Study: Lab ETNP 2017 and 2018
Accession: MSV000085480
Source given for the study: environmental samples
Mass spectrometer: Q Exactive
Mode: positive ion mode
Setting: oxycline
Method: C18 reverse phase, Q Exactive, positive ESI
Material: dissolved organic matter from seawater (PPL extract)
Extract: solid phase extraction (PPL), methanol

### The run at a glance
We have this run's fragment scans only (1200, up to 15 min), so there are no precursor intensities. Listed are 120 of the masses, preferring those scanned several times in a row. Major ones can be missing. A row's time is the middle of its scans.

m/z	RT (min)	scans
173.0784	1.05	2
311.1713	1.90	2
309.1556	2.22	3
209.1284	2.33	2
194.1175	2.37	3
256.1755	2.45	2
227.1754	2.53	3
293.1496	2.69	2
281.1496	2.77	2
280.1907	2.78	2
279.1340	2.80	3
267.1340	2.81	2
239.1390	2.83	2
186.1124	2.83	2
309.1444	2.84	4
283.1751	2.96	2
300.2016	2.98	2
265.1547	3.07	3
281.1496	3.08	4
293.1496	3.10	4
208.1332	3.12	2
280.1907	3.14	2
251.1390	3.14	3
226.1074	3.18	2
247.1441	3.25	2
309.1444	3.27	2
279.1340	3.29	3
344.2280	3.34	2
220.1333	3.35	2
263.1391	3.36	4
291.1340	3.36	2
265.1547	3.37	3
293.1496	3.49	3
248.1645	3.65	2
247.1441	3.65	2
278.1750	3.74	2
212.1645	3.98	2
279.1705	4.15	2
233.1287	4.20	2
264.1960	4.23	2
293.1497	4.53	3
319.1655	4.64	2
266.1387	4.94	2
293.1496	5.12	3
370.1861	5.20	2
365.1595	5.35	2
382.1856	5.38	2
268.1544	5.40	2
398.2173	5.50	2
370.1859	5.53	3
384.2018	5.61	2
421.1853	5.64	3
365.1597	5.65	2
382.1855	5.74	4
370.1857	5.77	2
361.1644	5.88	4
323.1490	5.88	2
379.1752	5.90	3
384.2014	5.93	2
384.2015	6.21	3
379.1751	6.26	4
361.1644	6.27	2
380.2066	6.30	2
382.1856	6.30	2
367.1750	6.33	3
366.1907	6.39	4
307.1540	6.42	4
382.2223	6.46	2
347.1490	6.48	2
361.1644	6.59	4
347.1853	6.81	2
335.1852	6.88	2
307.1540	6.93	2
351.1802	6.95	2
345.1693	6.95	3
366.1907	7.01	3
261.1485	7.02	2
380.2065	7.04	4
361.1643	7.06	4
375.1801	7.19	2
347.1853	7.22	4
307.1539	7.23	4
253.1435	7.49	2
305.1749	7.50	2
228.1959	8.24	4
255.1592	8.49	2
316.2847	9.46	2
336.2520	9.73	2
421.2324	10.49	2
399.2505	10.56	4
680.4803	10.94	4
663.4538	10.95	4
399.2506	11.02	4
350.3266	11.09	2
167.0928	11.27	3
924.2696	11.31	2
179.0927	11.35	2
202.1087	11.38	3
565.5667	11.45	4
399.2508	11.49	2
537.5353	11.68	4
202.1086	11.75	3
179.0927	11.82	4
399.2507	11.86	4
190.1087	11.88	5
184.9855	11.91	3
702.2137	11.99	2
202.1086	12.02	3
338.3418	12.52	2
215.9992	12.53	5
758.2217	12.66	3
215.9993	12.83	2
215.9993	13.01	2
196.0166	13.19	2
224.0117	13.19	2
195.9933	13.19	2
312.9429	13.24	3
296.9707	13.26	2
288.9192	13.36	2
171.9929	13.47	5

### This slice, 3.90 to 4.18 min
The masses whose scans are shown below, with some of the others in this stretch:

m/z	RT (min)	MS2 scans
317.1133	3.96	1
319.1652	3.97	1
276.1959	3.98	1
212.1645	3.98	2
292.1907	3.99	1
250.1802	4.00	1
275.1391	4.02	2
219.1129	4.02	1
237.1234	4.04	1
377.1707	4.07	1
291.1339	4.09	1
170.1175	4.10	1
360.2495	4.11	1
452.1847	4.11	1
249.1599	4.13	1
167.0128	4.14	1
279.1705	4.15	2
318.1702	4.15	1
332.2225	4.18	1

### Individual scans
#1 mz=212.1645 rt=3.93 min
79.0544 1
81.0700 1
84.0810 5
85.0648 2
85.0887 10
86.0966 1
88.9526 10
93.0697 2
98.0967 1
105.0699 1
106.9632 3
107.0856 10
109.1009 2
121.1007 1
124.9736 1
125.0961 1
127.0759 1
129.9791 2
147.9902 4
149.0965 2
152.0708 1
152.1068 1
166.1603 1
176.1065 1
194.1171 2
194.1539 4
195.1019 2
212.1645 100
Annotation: Composition C12H22NO2+; not identified further.
Peak formulas, by exact mass:
- 79.0544 = C6H7+
- 81.0700 = C6H9+
- 84.0810 = C5H10N+
- 85.0648 = C5H9O+
- 86.0966 = C5H12N+
- 93.0697 = C7H9+
- 98.0967 = C6H12N+
- 105.0699 = C8H9+
- 107.0856 = C8H11+
- 109.1009 = C8H13+
- 121.1007 = C9H13+ loss of C3H9NO2
- 125.0961 = C8H13O+ loss of C4H9NO
- 127.0759 = C7H11O2+ loss of C5H11N
- 149.0965 = C10H13O+
- 152.1068 = C9H14NO+ loss of C3H8O
- 194.1539 = C12H20NO+ loss of H2O
- 212.1645 = C12H22NO2+ precursor

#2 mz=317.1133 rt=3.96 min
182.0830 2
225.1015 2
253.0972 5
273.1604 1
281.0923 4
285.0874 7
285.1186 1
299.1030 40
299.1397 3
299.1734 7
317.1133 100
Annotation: C16H17N2O5+; most likely C16H16N2O5 as [M+H]+. No structure assigned.
Peak formulas, by exact mass:
- 225.1015 = C14H13N2O+ loss of C2H4O4
- 253.0972 = C15H13N2O2+ loss of CH2O2 + H2O
- 281.0923 = C16H13N2O3+ loss of 2 H2O
- 285.0874 = C15H13N2O4+ loss of CH4O
- 299.1030 = C16H15N2O4+ loss of H2O
- 317.1133 = C16H17N2O5+ precursor

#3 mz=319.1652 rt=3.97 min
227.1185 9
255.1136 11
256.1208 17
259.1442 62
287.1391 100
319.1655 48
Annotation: C17H23N2O4+; most likely C17H22N2O4 as [M+H]+. No structure assigned.
Peak formulas, by exact mass:
- 227.1185 = C14H15N2O+ loss of C3H8O3
- 255.1136 = C15H15N2O2+
- 256.1208 = C15H16N2O2+•
- 259.1442 = C15H19N2O2+ loss of C2H4O2
- 287.1391 = C16H19N2O3+ loss of CH4O
- 319.1655 = C17H23N2O4+ precursor

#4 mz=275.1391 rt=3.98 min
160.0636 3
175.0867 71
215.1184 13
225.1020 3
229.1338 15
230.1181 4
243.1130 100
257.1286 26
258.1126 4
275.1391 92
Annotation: Composition C15H19N2O3+; not identified further.
Peak formulas, by exact mass:
- 175.0867 = C10H11N2O+
- 215.1184 = C13H15N2O+ loss of C2H4O2
- 229.1338 = C14H17N2O+ loss of CH2O2
- 243.1130 = C14H15N2O2+ loss of CH4O
- 257.1286 = C15H17N2O2+ loss of H2O
- 258.1126 = C15H16NO3+ loss of NH3
- 275.1391 = C15H19N2O3+ precursor

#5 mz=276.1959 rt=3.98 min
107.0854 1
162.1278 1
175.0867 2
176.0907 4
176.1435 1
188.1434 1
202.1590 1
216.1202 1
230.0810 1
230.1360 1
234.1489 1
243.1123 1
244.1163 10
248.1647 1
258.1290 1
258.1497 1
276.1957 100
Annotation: Best ion formula, uncertain: C17H26NO2+. This ion alone may not settle the call.

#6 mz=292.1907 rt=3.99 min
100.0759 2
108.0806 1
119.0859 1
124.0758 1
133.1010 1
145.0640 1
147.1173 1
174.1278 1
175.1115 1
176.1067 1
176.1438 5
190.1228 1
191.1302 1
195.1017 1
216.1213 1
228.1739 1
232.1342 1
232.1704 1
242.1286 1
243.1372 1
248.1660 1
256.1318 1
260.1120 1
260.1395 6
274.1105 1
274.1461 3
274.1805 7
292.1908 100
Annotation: C17H26NO3+; most likely C17H25NO3 as [M+H]+. No structure assigned.
Peak formulas, by exact mass:
- 100.0759 = C5H10NO+
- 108.0806 = C7H10N+
- 119.0859 = C9H11+
- 124.0758 = C7H10NO+
- 133.1010 = C10H13+
- 145.0640 = C10H9O+
- 147.1173 = C11H15+
- 174.1278 = C12H16N+
- 175.1115 = C12H15O+
- 176.1067 = C11H14NO+
- 176.1438 = C12H18N+
- 190.1228 = C12H16NO+
- 191.1302 = C12H17NO+•
- 195.1017 = C11H15O3+ loss of C6H11N
- 228.1739 = C16H22N+ loss of CH2O2 + H2O
- 232.1342 = C14H18NO2+ loss of C3H8O
- 232.1704 = C15H22NO+ loss of C2H4O2
- 243.1372 = C16H19O2+
- 274.1805 = C17H24NO2+ loss of H2O
- 292.1908 = C17H26NO3+ precursor

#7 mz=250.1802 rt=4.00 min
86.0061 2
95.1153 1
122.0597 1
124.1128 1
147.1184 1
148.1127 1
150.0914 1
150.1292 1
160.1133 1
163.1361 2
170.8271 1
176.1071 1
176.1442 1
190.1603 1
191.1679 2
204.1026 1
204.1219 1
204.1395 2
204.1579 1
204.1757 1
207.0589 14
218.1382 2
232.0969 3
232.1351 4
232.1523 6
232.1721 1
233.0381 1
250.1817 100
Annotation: Composition C15H24NO2+; not identified further. This scan alone may not settle the call.

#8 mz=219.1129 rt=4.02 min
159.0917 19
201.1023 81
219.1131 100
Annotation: C12H15N2O2+; most likely C12H14N2O2 as [M+H]+. No structure assigned.
Chance of each structure for C12H14N2O2 [M+H]+:
- 3-(5,6-dimethyl-1H-benzimidazol-2-yl)propanoic acid, Cc1cc2nc(CCC(=O)O)[nH]c2cc1C, p=0.09
- 3-(4,5-dimethyl-1H-benzimidazol-2-yl)propanoic acid, Cc1ccc2[nH]c(CCC(=O)O)nc2c1C, p=0.08
- 3-(4,6-dimethyl-1H-benzimidazol-2-yl)propanoic acid, Cc1cc(C)c2nc(CCC(=O)O)[nH]c2c1, p=0.04
- other, p=0.79
Peak formulas, by exact mass:
- 159.0917 = C10H11N2+ loss of C2H4O2
- 201.1023 = C12H13N2O+ loss of H2O
- 219.1131 = C12H15N2O2+ precursor

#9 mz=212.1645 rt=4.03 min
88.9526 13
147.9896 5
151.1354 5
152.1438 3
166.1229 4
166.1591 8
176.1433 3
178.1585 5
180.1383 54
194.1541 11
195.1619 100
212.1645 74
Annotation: Composition C12H22NO2+; not identified further.
Peak formulas, by exact mass:
- 166.1591 = C11H20N+ loss of CH2O2
- 180.1383 = C11H18NO+ loss of CH4O
- 194.1541 = C12H20NO+ loss of H2O
- 212.1645 = C12H22NO2+ precursor

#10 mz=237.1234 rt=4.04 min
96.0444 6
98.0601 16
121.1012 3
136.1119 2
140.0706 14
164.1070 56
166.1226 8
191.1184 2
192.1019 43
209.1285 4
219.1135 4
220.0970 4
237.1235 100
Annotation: Composition C12H17N2O3+; not identified further.
Peak formulas, by exact mass:
- 96.0444 = C5H6NO+
- 98.0601 = C5H8NO+
- 121.1012 = C9H13+
- 136.1119 = C9H14N+
- 140.0706 = C7H10NO2+ loss of C5H7NO
- 164.1070 = C10H14NO+ loss of C2H3NO2
- 166.1226 = C10H16NO+ loss of C2HNO2
- 191.1184 = C11H15N2O+ loss of CH2O2
- 192.1019 = C11H14NO2+ loss of CH3NO
- 209.1285 = C11H17N2O2+ loss of CO
- 219.1135 = C12H15N2O2+ loss of H2O
- 220.0970 = C12H14NO3+ loss of NH3
- 237.1235 = C12H17N2O3+ precursor

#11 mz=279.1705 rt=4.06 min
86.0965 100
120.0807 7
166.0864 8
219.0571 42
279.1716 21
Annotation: C15H23N2O3+; most likely C15H22N2O3 as [M+H]+. No structure assigned. Likely class: Carboxylic acids and derivatives.
Chance of each structure for C15H22N2O3 [M+H]+:
- H-Ile-Phe, CCC(C)C(N)C(=O)NC(Cc1ccccc1)C(=O)O, p=0.21
- H-Leu-Phe-OH, CC(C)CC(N)C(=O)NC(Cc1ccccc1)C(=O)O, p=0.05
- other, p=0.74
Peak formulas, by exact mass:
- 86.0965 = C5H12N+
- 120.0807 = C8H10N+
- 166.0864 = C9H12NO2+
- 279.1716 = C15H23N2O3+ precursor

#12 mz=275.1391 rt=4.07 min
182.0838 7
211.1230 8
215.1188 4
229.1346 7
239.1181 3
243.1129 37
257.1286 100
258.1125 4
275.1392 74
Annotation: Composition C15H19N2O3+; not identified further.
Peak formulas, by exact mass:
- 211.1230 = C14H15N2+ loss of CH2O2 + H2O
- 229.1346 = C14H17N2O+ loss of CH2O2
- 243.1129 = C14H15N2O2+ loss of CH4O
- 257.1286 = C15H17N2O2+ loss of H2O
- 275.1392 = C15H19N2O3+ precursor

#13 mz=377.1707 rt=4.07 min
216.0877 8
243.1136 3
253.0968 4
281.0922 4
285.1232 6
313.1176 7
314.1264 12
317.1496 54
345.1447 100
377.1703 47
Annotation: C19H25N2O6+; most likely C19H24N2O6 as [M+H]+. No structure assigned.
Peak formulas, by exact mass:
- 216.0877 = C9H14NO5+
- 285.1232 = C16H17N2O3+ loss of C3H8O3
- 313.1176 = C17H17N2O4+
- 314.1264 = C17H18N2O4+•
- 317.1496 = C17H21N2O4+ loss of C2H4O2
- 345.1447 = C18H21N2O5+ loss of CH4O
- 377.1703 = C19H25N2O6+ precursor

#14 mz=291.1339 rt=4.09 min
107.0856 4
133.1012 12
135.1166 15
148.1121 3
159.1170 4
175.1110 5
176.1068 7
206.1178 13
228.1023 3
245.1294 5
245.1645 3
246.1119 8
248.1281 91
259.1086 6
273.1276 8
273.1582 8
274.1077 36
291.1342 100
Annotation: C15H19N2O4+; most likely C15H18N2O4 as [M+H]+. No structure assigned.
Peak formulas, by exact mass:
- 107.0856 = C8H11+
- 133.1012 = C10H13+
- 135.1166 = C10H15+
- 159.1170 = C12H15+
- 175.1110 = C12H15O+
- 176.1068 = C11H14NO+
- 206.1178 = C12H16NO2+ loss of C3H3NO2
- 245.1294 = C14H17N2O2+ loss of CH2O2
- 246.1119 = C14H16NO3+ loss of CH3NO
- 248.1281 = C14H18NO3+ loss of HNCO
- 259.1086 = C14H15N2O3+ loss of CH4O
- 274.1077 = C15H16NO4+ loss of NH3
- 291.1342 = C15H19N2O4+ precursor

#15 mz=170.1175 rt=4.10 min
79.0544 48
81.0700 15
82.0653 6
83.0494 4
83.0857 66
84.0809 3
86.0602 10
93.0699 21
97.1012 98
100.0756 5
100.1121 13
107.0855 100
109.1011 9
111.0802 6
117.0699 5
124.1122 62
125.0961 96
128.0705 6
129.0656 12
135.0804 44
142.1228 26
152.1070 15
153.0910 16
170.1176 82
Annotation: Composition C9H16NO2+; not identified further.
Chance of each structure for C9H17NO3 [M+H-H2O]+:
- 9-amino-9-oxononanoic acid, NC(=O)CCCCCCCC(=O)O, p=0.10
- other, p=0.90
Peak formulas, by exact mass:
- 79.0544 = C6H7+ loss of C3H9NO2
- 81.0700 = C6H9+ loss of C3H7NO2
- 82.0653 = C5H8N+ loss of C4H8O2
- 83.0857 = C6H11+ loss of C3H5NO2
- 86.0602 = C4H8NO+ loss of C5H8O
- 93.0699 = C7H9+ loss of C2H7NO2
- 97.1012 = C7H13+ loss of C2H3NO2
- 100.0756 = C5H10NO+ loss of C4H6O
- 100.1121 = C6H14N+ loss of C3H2O2
- 107.0855 = C8H11+ loss of CH5NO2
- 109.1011 = C8H13+ loss of CH3NO2
- 111.0802 = C7H11O+ loss of C2H5NO
- 117.0699 = C9H9+ loss of 2 H2O + NH3
- 124.1122 = C8H14N+ loss of CH2O2
- 125.0961 = C8H13O+ loss of CH3NO
- 128.0705 = C6H10NO2+ loss of C3H6
- 135.0804 = C9H11O+ loss of H2O + NH3
- 142.1228 = C8H16NO+ loss of CO
- 152.1070 = C9H14NO+ loss of H2O
- 153.0910 = C9H13O2+ loss of NH3
- 170.1176 = C9H16NO2+ precursor

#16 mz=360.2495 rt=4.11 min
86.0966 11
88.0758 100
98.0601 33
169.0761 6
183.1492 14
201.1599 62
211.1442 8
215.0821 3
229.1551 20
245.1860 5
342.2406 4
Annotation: C17H34N3O5+; most likely C17H33N3O5 as [M+H]+. No structure assigned. Likely class: Carboxylic acids and derivatives.
Peak formulas, by exact mass:
- 86.0966 = C5H12N+
- 88.0758 = C4H10NO+
- 98.0601 = C5H8NO+
- 169.0761 = C11H9N2+
- 183.1492 = C10H19N2O+
- 201.1599 = C10H21N2O2+
- 211.1442 = C11H19N2O2+
- 229.1551 = C11H21N2O3+
- 245.1860 = C12H25N2O3+

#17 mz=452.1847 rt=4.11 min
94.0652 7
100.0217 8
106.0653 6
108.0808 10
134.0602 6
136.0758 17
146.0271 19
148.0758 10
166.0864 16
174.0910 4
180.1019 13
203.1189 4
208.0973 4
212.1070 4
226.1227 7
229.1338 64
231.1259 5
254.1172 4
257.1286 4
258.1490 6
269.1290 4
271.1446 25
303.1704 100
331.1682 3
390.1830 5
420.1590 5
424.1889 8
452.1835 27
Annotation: Candidate ion formulas, none certain: C21H30N3O6S+ 0.65. The first would be C21H29N3O6S as [M+H]+. Under C21H30N3O6S+: fragments: 420.1590 C20H26N3O5S+, 303.1704 C17H23N2O3+, 271.1446 C16H19N2O2+, 258.1490 C16H20NO2+, 229.1338 C14H17N2O+, 208.0973 C11H14NO3+, 180.1019 C10H14NO2+, 174.0910 C11H12NO+, 166.0864 C9H12NO2+, 148.0758 C9H10NO+, 146.0271 C5H8NO2S+, 136.0758 C8H10NO+, 134.0602 C8H8NO+, 108.0808 C7H10N+, 106.0653 C7H8N+, 100.0217 C4H6NS+, 94.0652 C6H8N+. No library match.

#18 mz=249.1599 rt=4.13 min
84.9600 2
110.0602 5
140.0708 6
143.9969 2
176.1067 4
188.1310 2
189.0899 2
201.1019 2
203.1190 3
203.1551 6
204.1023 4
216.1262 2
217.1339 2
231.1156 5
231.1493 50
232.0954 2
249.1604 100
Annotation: C14H21N2O2+; most likely C14H20N2O2 as [M+H]+. No structure assigned.
Peak formulas, by exact mass:
- 110.0602 = C6H8NO+
- 140.0708 = C7H10NO2+
- 176.1067 = C11H14NO+ loss of C3H7NO
- 203.1551 = C13H19N2+ loss of CH2O2
- 204.1023 = C12H14NO2+ loss of C2H7N
- 231.1493 = C14H19N2O+ loss of H2O
- 249.1604 = C14H21N2O2+ precursor

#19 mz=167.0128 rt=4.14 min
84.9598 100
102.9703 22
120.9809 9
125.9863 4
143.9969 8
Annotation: Likely inorganic or metal-containing ion.

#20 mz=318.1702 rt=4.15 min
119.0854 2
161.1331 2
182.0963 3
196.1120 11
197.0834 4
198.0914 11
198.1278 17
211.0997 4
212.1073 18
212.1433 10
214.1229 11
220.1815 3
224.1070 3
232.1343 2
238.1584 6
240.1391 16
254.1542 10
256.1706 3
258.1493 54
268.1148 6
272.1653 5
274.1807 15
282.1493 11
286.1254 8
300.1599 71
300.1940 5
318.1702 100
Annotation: Composition C18H24NO4+; not identified further.
Peak formulas, by exact mass:
- 196.1120 = C14H14N+
- 198.0914 = C13H12NO+
- 198.1278 = C14H16N+
- 212.1073 = C14H14NO+
- 212.1433 = C15H18N+
- 214.1229 = C14H16NO+
- 238.1584 = C17H20N+ loss of CH4O4
- 240.1391 = C16H18NO+ loss of C2H6O3
- 254.1542 = C17H20NO+ loss of CH2O2 + H2O
- 256.1706 = C17H22NO+ loss of CH2O3
- 258.1493 = C16H20NO2+ loss of C2H4O2
- 272.1653 = C17H22NO2+ loss of CH2O2
- 274.1807 = C17H24NO2+ loss of CO2
- 282.1493 = C18H20NO2+ loss of 2 H2O
- 300.1599 = C18H22NO3+ loss of H2O
- 318.1702 = C18H24NO4+ precursor

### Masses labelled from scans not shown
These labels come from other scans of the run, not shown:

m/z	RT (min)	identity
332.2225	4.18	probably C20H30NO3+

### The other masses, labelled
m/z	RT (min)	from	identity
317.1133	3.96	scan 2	probably C16H16N2O5 [M+H]+
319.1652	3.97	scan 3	probably C17H22N2O4 [M+H]+
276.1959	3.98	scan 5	tentatively C17H26NO2+
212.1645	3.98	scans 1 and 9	C12H22NO2+
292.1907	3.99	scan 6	probably C17H25NO3 [M+H]+
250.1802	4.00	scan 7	probably C15H24NO2+
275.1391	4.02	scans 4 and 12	C15H19N2O3+
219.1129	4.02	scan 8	probably C12H14N2O2 [M+H]+
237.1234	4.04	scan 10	C12H17N2O3+
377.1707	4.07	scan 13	probably C19H24N2O6 [M+H]+
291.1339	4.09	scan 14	probably C15H18N2O4 [M+H]+
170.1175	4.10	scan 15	C9H16NO2+
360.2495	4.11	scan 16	probably C17H33N3O5 [M+H]+
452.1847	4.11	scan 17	not assigned
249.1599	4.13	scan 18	probably C14H20N2O2 [M+H]+
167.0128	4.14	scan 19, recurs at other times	probably an inorganic or metal-containing ion (perhaps background, or a peak's tail)
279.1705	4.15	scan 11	probably C15H22N2O3 [M+H]+
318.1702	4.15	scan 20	C18H24NO4+